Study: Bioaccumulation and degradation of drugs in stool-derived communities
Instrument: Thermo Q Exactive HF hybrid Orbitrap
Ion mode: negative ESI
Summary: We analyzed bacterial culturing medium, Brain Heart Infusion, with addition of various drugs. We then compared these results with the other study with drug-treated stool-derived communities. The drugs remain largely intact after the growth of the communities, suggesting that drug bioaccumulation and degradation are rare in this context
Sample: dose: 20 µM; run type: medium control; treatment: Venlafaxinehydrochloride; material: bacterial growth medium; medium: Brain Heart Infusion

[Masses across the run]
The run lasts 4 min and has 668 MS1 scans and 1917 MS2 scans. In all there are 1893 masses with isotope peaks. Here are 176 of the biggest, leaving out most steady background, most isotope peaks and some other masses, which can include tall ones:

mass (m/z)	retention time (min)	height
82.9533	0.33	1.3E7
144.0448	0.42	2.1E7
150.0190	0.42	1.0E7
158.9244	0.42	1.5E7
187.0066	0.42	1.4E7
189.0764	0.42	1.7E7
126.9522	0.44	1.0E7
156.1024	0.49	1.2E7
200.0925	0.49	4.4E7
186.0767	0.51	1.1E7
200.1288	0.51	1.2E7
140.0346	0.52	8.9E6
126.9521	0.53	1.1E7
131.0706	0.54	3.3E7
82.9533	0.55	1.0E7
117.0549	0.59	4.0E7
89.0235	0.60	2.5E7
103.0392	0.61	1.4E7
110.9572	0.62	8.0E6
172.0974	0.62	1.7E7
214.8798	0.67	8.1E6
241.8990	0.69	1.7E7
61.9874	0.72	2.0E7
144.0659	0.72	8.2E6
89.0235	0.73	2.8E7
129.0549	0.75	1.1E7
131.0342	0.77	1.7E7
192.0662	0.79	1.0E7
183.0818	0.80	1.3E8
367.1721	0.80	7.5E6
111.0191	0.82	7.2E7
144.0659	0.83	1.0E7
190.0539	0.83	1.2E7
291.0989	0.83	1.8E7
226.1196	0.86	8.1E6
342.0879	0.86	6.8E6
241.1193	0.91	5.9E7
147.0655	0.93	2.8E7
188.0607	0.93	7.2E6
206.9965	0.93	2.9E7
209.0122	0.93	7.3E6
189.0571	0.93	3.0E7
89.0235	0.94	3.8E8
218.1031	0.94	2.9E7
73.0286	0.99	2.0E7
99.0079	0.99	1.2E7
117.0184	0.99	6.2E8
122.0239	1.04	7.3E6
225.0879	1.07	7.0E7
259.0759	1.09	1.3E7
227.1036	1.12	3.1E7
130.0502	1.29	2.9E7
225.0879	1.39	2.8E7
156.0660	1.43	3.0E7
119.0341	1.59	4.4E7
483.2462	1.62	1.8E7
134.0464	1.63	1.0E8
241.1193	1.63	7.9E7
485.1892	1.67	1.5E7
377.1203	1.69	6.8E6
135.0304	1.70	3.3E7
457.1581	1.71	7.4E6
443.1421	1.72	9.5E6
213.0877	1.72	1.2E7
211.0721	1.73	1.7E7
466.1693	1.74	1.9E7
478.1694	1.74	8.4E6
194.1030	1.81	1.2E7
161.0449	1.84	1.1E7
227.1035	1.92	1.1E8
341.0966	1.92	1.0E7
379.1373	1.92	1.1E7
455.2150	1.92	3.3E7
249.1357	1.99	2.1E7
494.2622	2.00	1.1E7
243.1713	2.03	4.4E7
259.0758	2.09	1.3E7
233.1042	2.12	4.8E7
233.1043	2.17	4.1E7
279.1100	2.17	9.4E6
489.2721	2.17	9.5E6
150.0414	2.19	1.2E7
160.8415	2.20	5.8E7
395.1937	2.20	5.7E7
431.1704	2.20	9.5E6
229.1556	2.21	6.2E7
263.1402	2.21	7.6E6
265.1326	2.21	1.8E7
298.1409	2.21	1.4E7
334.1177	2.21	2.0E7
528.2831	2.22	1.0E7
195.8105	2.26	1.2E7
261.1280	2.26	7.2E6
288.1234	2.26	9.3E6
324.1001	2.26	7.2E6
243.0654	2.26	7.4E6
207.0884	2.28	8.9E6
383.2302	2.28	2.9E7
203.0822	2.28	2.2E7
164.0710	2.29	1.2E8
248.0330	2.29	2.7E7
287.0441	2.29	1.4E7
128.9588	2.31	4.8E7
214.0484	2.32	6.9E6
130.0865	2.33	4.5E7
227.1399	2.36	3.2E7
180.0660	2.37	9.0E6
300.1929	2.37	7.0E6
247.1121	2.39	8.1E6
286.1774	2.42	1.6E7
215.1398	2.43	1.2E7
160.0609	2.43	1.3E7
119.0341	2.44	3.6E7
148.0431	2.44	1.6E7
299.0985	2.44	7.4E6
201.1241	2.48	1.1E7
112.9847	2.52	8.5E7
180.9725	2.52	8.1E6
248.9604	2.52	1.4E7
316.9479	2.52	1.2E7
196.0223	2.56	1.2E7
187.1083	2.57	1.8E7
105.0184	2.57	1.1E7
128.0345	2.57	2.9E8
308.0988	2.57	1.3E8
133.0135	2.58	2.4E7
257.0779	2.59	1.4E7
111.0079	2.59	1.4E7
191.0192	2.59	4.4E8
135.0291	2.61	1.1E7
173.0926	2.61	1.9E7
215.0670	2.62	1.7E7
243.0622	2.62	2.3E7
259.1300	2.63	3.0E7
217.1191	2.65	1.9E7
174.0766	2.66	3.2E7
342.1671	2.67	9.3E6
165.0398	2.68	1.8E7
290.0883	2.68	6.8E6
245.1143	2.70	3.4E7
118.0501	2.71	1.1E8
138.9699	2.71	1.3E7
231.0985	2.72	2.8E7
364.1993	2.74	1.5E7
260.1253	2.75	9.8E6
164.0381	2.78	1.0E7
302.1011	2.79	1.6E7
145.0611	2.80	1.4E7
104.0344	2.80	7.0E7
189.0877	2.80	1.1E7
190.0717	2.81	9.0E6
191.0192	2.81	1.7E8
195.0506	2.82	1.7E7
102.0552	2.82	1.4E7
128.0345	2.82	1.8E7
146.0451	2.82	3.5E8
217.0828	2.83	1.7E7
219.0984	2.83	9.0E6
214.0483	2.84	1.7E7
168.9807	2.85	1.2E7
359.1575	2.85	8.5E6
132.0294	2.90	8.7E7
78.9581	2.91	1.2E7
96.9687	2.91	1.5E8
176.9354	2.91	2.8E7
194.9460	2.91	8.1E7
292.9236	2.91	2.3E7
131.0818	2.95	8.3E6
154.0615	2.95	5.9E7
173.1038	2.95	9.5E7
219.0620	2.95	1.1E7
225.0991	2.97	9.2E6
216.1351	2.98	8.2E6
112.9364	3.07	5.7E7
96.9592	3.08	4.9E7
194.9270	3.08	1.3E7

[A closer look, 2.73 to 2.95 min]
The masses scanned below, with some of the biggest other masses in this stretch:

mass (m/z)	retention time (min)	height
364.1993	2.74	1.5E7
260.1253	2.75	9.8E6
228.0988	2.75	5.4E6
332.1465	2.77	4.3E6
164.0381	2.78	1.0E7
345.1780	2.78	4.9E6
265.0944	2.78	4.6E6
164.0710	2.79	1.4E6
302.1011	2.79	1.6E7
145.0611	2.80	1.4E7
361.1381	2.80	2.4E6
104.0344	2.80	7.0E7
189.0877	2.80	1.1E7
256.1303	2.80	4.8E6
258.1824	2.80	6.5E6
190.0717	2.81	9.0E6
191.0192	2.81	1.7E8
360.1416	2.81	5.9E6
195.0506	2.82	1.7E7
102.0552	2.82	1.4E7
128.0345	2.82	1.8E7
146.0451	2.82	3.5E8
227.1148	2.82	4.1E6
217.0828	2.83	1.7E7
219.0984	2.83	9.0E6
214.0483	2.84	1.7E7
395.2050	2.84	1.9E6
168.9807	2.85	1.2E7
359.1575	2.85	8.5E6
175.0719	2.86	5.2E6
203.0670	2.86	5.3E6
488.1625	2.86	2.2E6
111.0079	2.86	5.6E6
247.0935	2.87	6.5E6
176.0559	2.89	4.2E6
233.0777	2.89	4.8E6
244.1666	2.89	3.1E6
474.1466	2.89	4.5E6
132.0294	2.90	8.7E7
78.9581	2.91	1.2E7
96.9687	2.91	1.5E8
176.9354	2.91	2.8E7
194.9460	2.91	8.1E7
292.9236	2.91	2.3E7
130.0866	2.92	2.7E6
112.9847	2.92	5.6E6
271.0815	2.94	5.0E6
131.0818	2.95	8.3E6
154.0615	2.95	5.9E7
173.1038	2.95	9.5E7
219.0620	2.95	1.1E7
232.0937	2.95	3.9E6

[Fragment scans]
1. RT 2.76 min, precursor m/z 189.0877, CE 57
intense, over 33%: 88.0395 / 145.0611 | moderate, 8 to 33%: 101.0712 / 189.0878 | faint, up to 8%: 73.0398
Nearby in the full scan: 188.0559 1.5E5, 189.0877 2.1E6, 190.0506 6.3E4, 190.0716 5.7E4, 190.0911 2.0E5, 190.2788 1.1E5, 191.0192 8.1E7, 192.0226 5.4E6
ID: [M-H]- of C7H14N2O4; a weak lead is H-thr-ala-oh, CC(NC(=O)C(N)C(C)O)C(=O)O or something close to it. Likely class: Carboxylic acids and derivatives.
Annotated peaks:
- 73.0398 C2H5N2O-
- 88.0395 C3H6NO2-
- 101.0712 C4H9N2O- (C3H4O3 lost)
- 145.0611 C5H9N2O3- (C2H4O lost)
- 189.0878 C7H13N2O4- precursor

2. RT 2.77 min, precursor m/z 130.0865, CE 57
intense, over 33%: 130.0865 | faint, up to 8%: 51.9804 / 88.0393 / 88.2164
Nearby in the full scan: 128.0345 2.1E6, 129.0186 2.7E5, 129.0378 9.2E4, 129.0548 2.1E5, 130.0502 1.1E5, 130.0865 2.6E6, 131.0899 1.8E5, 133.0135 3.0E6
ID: Best ion formula, uncertain: C6H12NO2-. This scan alone may not settle the call.

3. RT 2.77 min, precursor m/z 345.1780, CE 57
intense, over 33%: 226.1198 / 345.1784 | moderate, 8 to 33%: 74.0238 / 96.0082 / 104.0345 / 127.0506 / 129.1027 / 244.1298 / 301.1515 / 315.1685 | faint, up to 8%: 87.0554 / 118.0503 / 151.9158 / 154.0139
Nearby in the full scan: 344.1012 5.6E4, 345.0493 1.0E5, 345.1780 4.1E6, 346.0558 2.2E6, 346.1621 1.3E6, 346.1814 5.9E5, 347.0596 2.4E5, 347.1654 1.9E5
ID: Probably not a sample metabolite as such: magnesium adduct ion, MgC18H27NO4-.

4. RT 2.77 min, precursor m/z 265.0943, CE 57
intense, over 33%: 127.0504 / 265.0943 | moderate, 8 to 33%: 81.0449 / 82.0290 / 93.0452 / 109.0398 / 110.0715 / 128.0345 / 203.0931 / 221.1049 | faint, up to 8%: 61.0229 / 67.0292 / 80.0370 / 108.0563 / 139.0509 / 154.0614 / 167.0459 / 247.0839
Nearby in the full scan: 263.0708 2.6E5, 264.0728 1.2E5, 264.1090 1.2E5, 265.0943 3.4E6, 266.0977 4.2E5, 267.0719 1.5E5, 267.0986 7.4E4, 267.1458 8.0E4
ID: [M-H]- of C11H14N4O4; probably O=C1CCC(C(=O)NC(Cc2cnc[nH]2)C(=O)O)N1 or a near isomer. Likely class: Carboxylic acids and derivatives.
Annotated peaks:
- 67.0292 C3H3N2-
- 81.0449 C4H5N2-
- 82.0290 C4H4NO-
- 93.0452 C5H5N2-
- 108.0563 C5H6N3-
- 109.0398 C5H5N2O-
- 110.0715 C5H8N3-
- 127.0504 C5H7N2O2-
- 128.0345 C5H6NO3-
- 139.0509 C6H7N2O2-
- 154.0614 C6H8N3O2-
- 167.0459 C7H7N2O3- (C4H6N2O lost)
- 203.0931 C10H11N4O- (CH2O3 lost)
- 221.1049 C10H13N4O2- (CO2 lost)
- 247.0839 C11H11N4O3- (H2O lost)
- 265.0943 C11H13N4O4- precursor

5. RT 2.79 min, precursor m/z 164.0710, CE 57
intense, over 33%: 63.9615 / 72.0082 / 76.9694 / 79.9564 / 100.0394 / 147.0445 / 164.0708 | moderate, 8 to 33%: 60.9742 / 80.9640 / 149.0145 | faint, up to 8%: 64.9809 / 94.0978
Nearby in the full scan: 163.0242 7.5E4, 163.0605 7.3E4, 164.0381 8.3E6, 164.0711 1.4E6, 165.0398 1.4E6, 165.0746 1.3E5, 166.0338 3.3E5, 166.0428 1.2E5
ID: C9H11NO2, seen as [M-H]-; assigned to Phenylalanine, NC(Cc1ccccc1)C(=O)O. The spectrum may be mixed.

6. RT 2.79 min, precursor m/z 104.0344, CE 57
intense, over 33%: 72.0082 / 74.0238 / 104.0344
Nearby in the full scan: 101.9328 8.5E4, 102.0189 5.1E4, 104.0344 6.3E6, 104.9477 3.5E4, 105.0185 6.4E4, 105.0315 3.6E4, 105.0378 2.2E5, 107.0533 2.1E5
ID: Likely SERINE, NC(CO)C(=O)O (C3H7NO3, [M-H]-). Likely class: Carboxylic acids and derivatives. This scan alone may not settle the call.
Annotated peaks:
- 72.0082 C2H2NO2- (CH4O lost)
- 74.0238 C2H4NO2- glycinate
- 104.0344 C3H6NO3- precursor
Candidates for C3H7NO3 [M-H]-, with the chance of each:
- SERINE, NC(CO)C(=O)O 0.86
- not listed 0.14

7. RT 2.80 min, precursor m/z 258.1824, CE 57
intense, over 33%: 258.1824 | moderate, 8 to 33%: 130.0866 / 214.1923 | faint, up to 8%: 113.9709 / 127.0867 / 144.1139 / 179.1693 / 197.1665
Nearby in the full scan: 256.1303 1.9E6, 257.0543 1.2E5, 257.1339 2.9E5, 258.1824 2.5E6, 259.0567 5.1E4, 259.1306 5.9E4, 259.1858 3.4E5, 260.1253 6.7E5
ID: [M-H]- of C12H25N3O3; probably H-Lys-Leu-OH, CC(C)CC(NC(=O)C(N)CCCCN)C(=O)O or a near isomer. Likely class: Carboxylic acids and derivatives.
Annotated peaks:
- 127.0867 C6H11N2O-
- 130.0866 C6H12NO2-
- 144.1139 C6H14N3O-
- 197.1665 C11H21N2O- (CH3NO2 lost)
- 214.1923 C11H24N3O- (CO2 lost)
- 258.1824 C12H24N3O3- precursor
Candidates for C12H25N3O3 [M-H]-, with the chance of each:
- H-Lys-Leu-OH, CC(C)CC(NC(=O)C(N)CCCCN)C(=O)O 0.38
- Lysyl-Isoleucine, CCC(C)C(NC(=O)C(N)CCCCN)C(=O)O 0.14
- not listed 0.48

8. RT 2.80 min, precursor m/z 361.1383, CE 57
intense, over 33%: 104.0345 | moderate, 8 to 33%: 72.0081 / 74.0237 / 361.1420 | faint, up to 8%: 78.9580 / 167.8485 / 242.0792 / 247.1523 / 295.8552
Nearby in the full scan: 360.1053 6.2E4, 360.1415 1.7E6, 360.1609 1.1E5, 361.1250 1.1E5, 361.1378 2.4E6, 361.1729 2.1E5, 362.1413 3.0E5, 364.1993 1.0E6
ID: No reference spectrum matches. No confident formula.

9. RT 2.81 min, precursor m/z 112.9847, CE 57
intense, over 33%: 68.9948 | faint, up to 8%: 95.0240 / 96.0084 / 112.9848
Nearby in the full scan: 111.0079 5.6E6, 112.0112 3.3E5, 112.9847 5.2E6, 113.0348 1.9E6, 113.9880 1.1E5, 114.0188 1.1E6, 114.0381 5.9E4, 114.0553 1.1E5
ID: [M-H]- of C2HF3O2; best candidate, uncertain: Trifluoroacetic acid, O=C(O)C(F)(F)F.
Annotated peaks:
- 68.9948 CF3- (CO2 lost)
- 112.9848 C2F3O2- precursor
Candidates for C2HF3O2 [M-H]-, with the chance of each:
- Trifluoroacetic acid, O=C(O)C(F)(F)F 0.60
- not listed 0.40

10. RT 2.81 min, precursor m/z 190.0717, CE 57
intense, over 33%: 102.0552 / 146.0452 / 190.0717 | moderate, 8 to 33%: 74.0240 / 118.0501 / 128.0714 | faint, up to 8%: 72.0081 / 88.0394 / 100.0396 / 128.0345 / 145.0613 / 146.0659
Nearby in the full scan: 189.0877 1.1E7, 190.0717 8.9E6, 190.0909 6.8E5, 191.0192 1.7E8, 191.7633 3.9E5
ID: [M-H]- of C7H13NO5; best candidate, uncertain: N-lactoylthreonine, CC(O)C(=O)NC(C(=O)O)C(C)O. Likely class: Carboxylic acids and derivatives.
Annotated peaks:
- 74.0240 C2H4NO2-
- 88.0394 C3H6NO2-
- 100.0396 C4H6NO2- (C3H6O3 lost)
- 102.0552 C4H8NO2- (C3H4O3 lost)
- 118.0501 C4H8NO3- (C3H4O2 lost)
- 128.0714 C6H10NO2- (CH2O3 lost)
- 146.0452 C5H8NO4- (C2H4O lost)
- 190.0717 C7H12NO5- precursor
Candidates for C7H13NO5 [M-H]-, with the chance of each:
- N-lactoylthreonine, CC(O)C(=O)NC(C(=O)O)C(C)O 0.64
- not listed 0.36

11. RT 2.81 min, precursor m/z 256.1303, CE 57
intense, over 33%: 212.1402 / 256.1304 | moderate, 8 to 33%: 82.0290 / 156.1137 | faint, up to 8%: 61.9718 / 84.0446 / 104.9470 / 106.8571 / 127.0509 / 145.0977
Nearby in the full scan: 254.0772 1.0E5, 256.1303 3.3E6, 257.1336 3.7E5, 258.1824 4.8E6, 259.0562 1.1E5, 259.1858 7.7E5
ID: [M-H]- of C11H19N3O4; probably PyroGlu-Lys, NCCCCC(NC(=O)C1CCC(=O)N1)C(=O)O or a near isomer. Likely class: Carboxylic acids and derivatives.
Annotated peaks:
- 82.0290 C4H4NO-
- 84.0446 C4H6NO-
- 127.0509 C5H7N2O2-
- 145.0977 C6H13N2O2-
- 156.1137 C7H14N3O-
- 212.1402 C10H18N3O2- (CO2 lost)
- 256.1304 C11H18N3O4- precursor

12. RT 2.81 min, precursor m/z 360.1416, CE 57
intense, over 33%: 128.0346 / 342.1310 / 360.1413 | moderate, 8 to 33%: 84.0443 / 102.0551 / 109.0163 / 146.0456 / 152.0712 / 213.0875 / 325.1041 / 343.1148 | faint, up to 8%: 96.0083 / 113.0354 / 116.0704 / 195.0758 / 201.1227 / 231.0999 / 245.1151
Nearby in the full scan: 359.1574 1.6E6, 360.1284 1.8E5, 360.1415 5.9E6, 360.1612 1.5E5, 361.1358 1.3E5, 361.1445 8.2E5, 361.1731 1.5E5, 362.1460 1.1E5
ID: [M-H]- of C14H23N3O8; a weak lead is Asp-Val-Glu, CC(C)C(NC(=O)C(N)CC(=O)O)C(=O)NC(CCC(=O)O)C(=O)O or something close to it. Likely class: Polypeptides.
Annotated peaks:
- 84.0443 C4H6NO-
- 96.0083 C4H2NO2-
- 102.0551 C4H8NO2-
- 113.0354 C4H5N2O2-
- 116.0704 C5H10NO2-
- 128.0346 C5H6NO3-
- 146.0456 C5H8NO4-
- 152.0712 C8H10NO2-
- 195.0758 C9H11N2O3-
- 201.1227 C9H17N2O3-
- 213.0875 C9H13N2O4-
- 325.1041 C14H17N2O7- (H2O + NH3 lost)
- 342.1310 C14H20N3O7- (H2O lost)
- 343.1148 C14H19N2O8- (NH3 lost)
- 360.1413 C14H22N3O8- precursor

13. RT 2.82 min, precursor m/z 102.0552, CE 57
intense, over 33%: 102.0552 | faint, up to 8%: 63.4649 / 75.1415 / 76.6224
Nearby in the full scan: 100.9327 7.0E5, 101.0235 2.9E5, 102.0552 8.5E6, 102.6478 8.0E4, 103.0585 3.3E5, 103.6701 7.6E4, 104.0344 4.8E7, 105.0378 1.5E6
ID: Elutes with scan 10, whose fragments include this mass, so it may be a piece formed before the scan. Going by this scan only: Best ion formula, uncertain: C4H8NO2-. Possibly formed in the source.

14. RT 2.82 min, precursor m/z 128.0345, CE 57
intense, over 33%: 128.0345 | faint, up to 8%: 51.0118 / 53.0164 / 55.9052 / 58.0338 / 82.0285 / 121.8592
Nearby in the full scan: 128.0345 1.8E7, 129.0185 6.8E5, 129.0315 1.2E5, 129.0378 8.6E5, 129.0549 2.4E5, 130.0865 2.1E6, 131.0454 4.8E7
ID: Ion formula C5H6NO3-; adduct and structure open.

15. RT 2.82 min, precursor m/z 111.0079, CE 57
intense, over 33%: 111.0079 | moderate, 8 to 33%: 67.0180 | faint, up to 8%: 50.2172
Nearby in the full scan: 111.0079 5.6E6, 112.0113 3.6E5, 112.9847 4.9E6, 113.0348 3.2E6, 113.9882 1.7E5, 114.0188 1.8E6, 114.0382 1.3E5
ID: Ion C5H3O3-, likely [M-H]- of C5H4O3; structure open. This scan alone may not settle the call.
Annotated peaks:
- 67.0180 C4H3O- (CO2 lost)
- 111.0079 C5H3O3- precursor
Candidates for C5H4O3 [M-H]-, with the chance of each:
- 3-Furoic acid, O=C(O)c1ccoc1 0.32
- 2-Furoic acid, O=C(O)c1ccco1 0.06
- 4-hydroxy-5-methylidenefuran-2-one, C=C1OC(=O)C=C1O 0.04
- not listed 0.58

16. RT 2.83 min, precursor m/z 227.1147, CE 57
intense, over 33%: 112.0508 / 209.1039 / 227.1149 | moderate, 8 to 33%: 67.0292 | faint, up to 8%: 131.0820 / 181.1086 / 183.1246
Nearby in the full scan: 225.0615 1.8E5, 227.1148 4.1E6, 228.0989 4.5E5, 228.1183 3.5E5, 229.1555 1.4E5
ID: Best ion formula, uncertain: C9H15N4O3-. This ion alone may not settle the call.
Annotated peaks:
- 67.0292 C3H3N2-
- 112.0508 C4H6N3O-
- 131.0820 C5H11N2O2- (C4H4N2O lost)
- 181.1086 C8H13N4O- (CH2O2 lost)
- 183.1246 C8H15N4O- (CO2 lost)
- 209.1039 C9H13N4O2- (H2O lost)
- 227.1149 C9H15N4O3- precursor

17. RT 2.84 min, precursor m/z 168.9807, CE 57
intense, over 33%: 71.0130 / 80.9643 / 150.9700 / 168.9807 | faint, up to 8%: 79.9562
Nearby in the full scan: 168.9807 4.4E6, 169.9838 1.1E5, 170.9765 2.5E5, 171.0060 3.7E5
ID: Likely 3-sulfolactic acid, O=C(O)C(O)CS(=O)(=O)O (C3H6O6S, [M-H]-).
Annotated peaks:
- 71.0130 C3H3O2- (H2O4S lost)
- 80.9643 HO3S- (C3H4O3 lost)
- 150.9700 C3H3O5S- (H2O lost)
- 168.9807 C3H5O6S- precursor
Candidates for C3H6O6S [M-H]-, with the chance of each:
- 3-sulfolactic acid, O=C(O)C(O)CS(=O)(=O)O 0.77
- not listed 0.23

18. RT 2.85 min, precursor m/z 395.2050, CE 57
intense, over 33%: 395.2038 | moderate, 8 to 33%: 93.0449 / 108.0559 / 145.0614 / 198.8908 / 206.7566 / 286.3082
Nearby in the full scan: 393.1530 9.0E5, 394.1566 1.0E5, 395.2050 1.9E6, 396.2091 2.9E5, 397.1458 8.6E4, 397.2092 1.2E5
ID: Best ion formula, uncertain: C17H27N6O5-.
Annotated peaks:
- 93.0449 C5H5N2-
- 108.0559 C5H6N3-
- 145.0614 C5H9N2O3-
- 395.2038 C17H27N6O5- precursor

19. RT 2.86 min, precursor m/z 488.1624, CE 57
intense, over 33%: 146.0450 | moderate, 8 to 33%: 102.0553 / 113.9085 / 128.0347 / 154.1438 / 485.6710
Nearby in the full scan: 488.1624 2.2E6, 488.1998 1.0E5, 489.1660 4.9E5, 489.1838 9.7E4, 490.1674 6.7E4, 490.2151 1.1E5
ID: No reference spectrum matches. No confident formula.

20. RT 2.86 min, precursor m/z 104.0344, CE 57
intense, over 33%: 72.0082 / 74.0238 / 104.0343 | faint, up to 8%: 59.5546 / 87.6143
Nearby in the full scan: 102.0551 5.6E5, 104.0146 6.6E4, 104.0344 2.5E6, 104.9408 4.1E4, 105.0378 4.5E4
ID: Likely SERINE, NC(CO)C(=O)O (C3H7NO3, [M-H]-). Likely class: Carboxylic acids and derivatives. This scan alone may not settle the call.
Annotated peaks:
- 72.0082 C2H2NO2- (CH4O lost)
- 74.0238 C2H4NO2- glycinate
- 104.0343 C3H6NO3- precursor
Candidates for C3H7NO3 [M-H]-, with the chance of each:
- SERINE, NC(CO)C(=O)O 0.86
- not listed 0.14

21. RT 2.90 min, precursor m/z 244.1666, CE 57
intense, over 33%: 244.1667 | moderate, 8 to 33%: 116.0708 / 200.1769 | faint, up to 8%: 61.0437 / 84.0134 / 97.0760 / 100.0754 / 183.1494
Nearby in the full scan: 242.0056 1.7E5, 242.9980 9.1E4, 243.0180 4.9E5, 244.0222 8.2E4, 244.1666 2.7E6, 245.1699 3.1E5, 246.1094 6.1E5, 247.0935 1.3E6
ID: [M-H]- of C11H23N3O3; a weak lead is Lysylvaline, CC(C)C(NC(=O)C(N)CCCCN)C(=O)O or something close to it. Likely class: Carboxylic acids and derivatives.
Annotated peaks:
- 97.0760 C5H9N2-
- 100.0754 C5H10NO-
- 116.0708 C5H10NO2-
- 183.1494 C10H19N2O- (CH3NO2 lost)
- 200.1769 C10H22N3O- (CO2 lost)
- 244.1667 C11H22N3O3- precursor

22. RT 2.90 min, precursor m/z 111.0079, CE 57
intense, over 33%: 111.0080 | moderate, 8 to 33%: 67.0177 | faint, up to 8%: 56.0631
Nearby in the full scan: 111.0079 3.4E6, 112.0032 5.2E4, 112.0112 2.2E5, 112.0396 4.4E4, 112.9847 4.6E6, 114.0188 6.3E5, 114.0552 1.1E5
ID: Ion C5H3O3-, likely [M-H]- of C5H4O3; structure open. This scan alone may not settle the call.
Annotated peaks:
- 67.0177 C4H3O- (CO2 lost)
- 111.0080 C5H3O3- precursor
Candidates for C5H4O3 [M-H]-, with the chance of each:
- 3-Furoic acid, O=C(O)c1ccoc1 0.37
- not listed 0.63

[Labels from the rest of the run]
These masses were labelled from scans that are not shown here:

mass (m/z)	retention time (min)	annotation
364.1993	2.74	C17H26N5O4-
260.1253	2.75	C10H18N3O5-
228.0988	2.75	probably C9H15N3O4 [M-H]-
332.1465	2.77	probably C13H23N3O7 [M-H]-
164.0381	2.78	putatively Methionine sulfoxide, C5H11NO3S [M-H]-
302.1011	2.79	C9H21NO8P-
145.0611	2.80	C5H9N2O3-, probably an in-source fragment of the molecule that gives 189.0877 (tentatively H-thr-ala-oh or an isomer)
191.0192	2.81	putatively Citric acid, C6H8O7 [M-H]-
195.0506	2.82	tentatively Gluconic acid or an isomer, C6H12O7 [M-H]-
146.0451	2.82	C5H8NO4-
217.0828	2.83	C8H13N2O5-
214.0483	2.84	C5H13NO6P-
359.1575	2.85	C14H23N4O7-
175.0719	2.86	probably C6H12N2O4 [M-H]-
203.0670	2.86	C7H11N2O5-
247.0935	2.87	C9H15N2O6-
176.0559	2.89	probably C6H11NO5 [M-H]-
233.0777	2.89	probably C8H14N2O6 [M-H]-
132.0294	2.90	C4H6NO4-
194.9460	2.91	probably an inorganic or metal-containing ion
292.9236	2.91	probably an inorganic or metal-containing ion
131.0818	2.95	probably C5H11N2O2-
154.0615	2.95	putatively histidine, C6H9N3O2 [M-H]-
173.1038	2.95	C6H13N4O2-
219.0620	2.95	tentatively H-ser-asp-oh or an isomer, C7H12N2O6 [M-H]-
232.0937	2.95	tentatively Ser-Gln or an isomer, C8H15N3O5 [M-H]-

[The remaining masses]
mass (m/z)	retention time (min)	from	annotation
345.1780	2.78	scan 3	probably a magnesium adduct ion
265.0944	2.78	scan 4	likely O=C1CCC(C(=O)NC(Cc2cnc[nH]2)C(=O)O)N1 or an isomer, C11H14N4O4 [M-H]-
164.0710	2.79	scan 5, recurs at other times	likely Phenylalanine, C9H11NO2 [M-H]- (the spectrum may be mixed) (perhaps background, or a peak's tail)
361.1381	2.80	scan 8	unknown
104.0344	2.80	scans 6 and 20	likely SERINE, C3H7NO3 [M-H]-
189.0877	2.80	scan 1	tentatively H-thr-ala-oh or an isomer, C7H14N2O4 [M-H]-
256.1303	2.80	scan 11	likely PyroGlu-Lys or an isomer, C11H19N3O4 [M-H]-
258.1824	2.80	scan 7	likely H-Lys-Leu-OH or an isomer, C12H25N3O3 [M-H]-
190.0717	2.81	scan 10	tentatively N-lactoylthreonine, C7H13NO5 [M-H]-
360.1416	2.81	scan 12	tentatively Asp-Val-Glu or an isomer, C14H23N3O8 [M-H]-
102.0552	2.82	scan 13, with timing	C4H8NO2-, probably an in-source fragment of the molecule that gives 190.0717 (tentatively N-lactoylthreonine)
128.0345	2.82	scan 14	probably C5H6NO3-
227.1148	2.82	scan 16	tentatively C9H15N4O3-
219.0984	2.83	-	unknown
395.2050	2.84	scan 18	tentatively C17H27N6O5-
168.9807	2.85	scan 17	likely 3-sulfolactic acid, C3H6O6S [M-H]-
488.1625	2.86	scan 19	unknown
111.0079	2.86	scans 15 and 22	probably C5H4O3 [M-H]-
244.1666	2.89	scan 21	tentatively Lysylvaline or an isomer, C11H23N3O3 [M-H]-
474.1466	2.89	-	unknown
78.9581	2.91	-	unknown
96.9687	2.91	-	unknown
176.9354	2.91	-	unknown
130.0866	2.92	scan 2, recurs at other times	tentatively C6H12NO2- (perhaps background, or a peak's tail)
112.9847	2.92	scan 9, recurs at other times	tentatively Trifluoroacetic acid, C2HF3O2 [M-H]-, usually a lab contaminant (perhaps background, or a peak's tail)
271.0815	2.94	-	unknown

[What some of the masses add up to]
- At 2.80 min, 2 masses probably come from one molecule, tentatively H-thr-ala-oh or an isomer (C7H14N2O4): 189.0877 [M-H]- and 145.0611 fragment.
- At 2.81 min, 2 masses probably come from one molecule, tentatively N-lactoylthreonine (C7H13NO5): 190.0717 [M-H]- and 102.0552 fragment.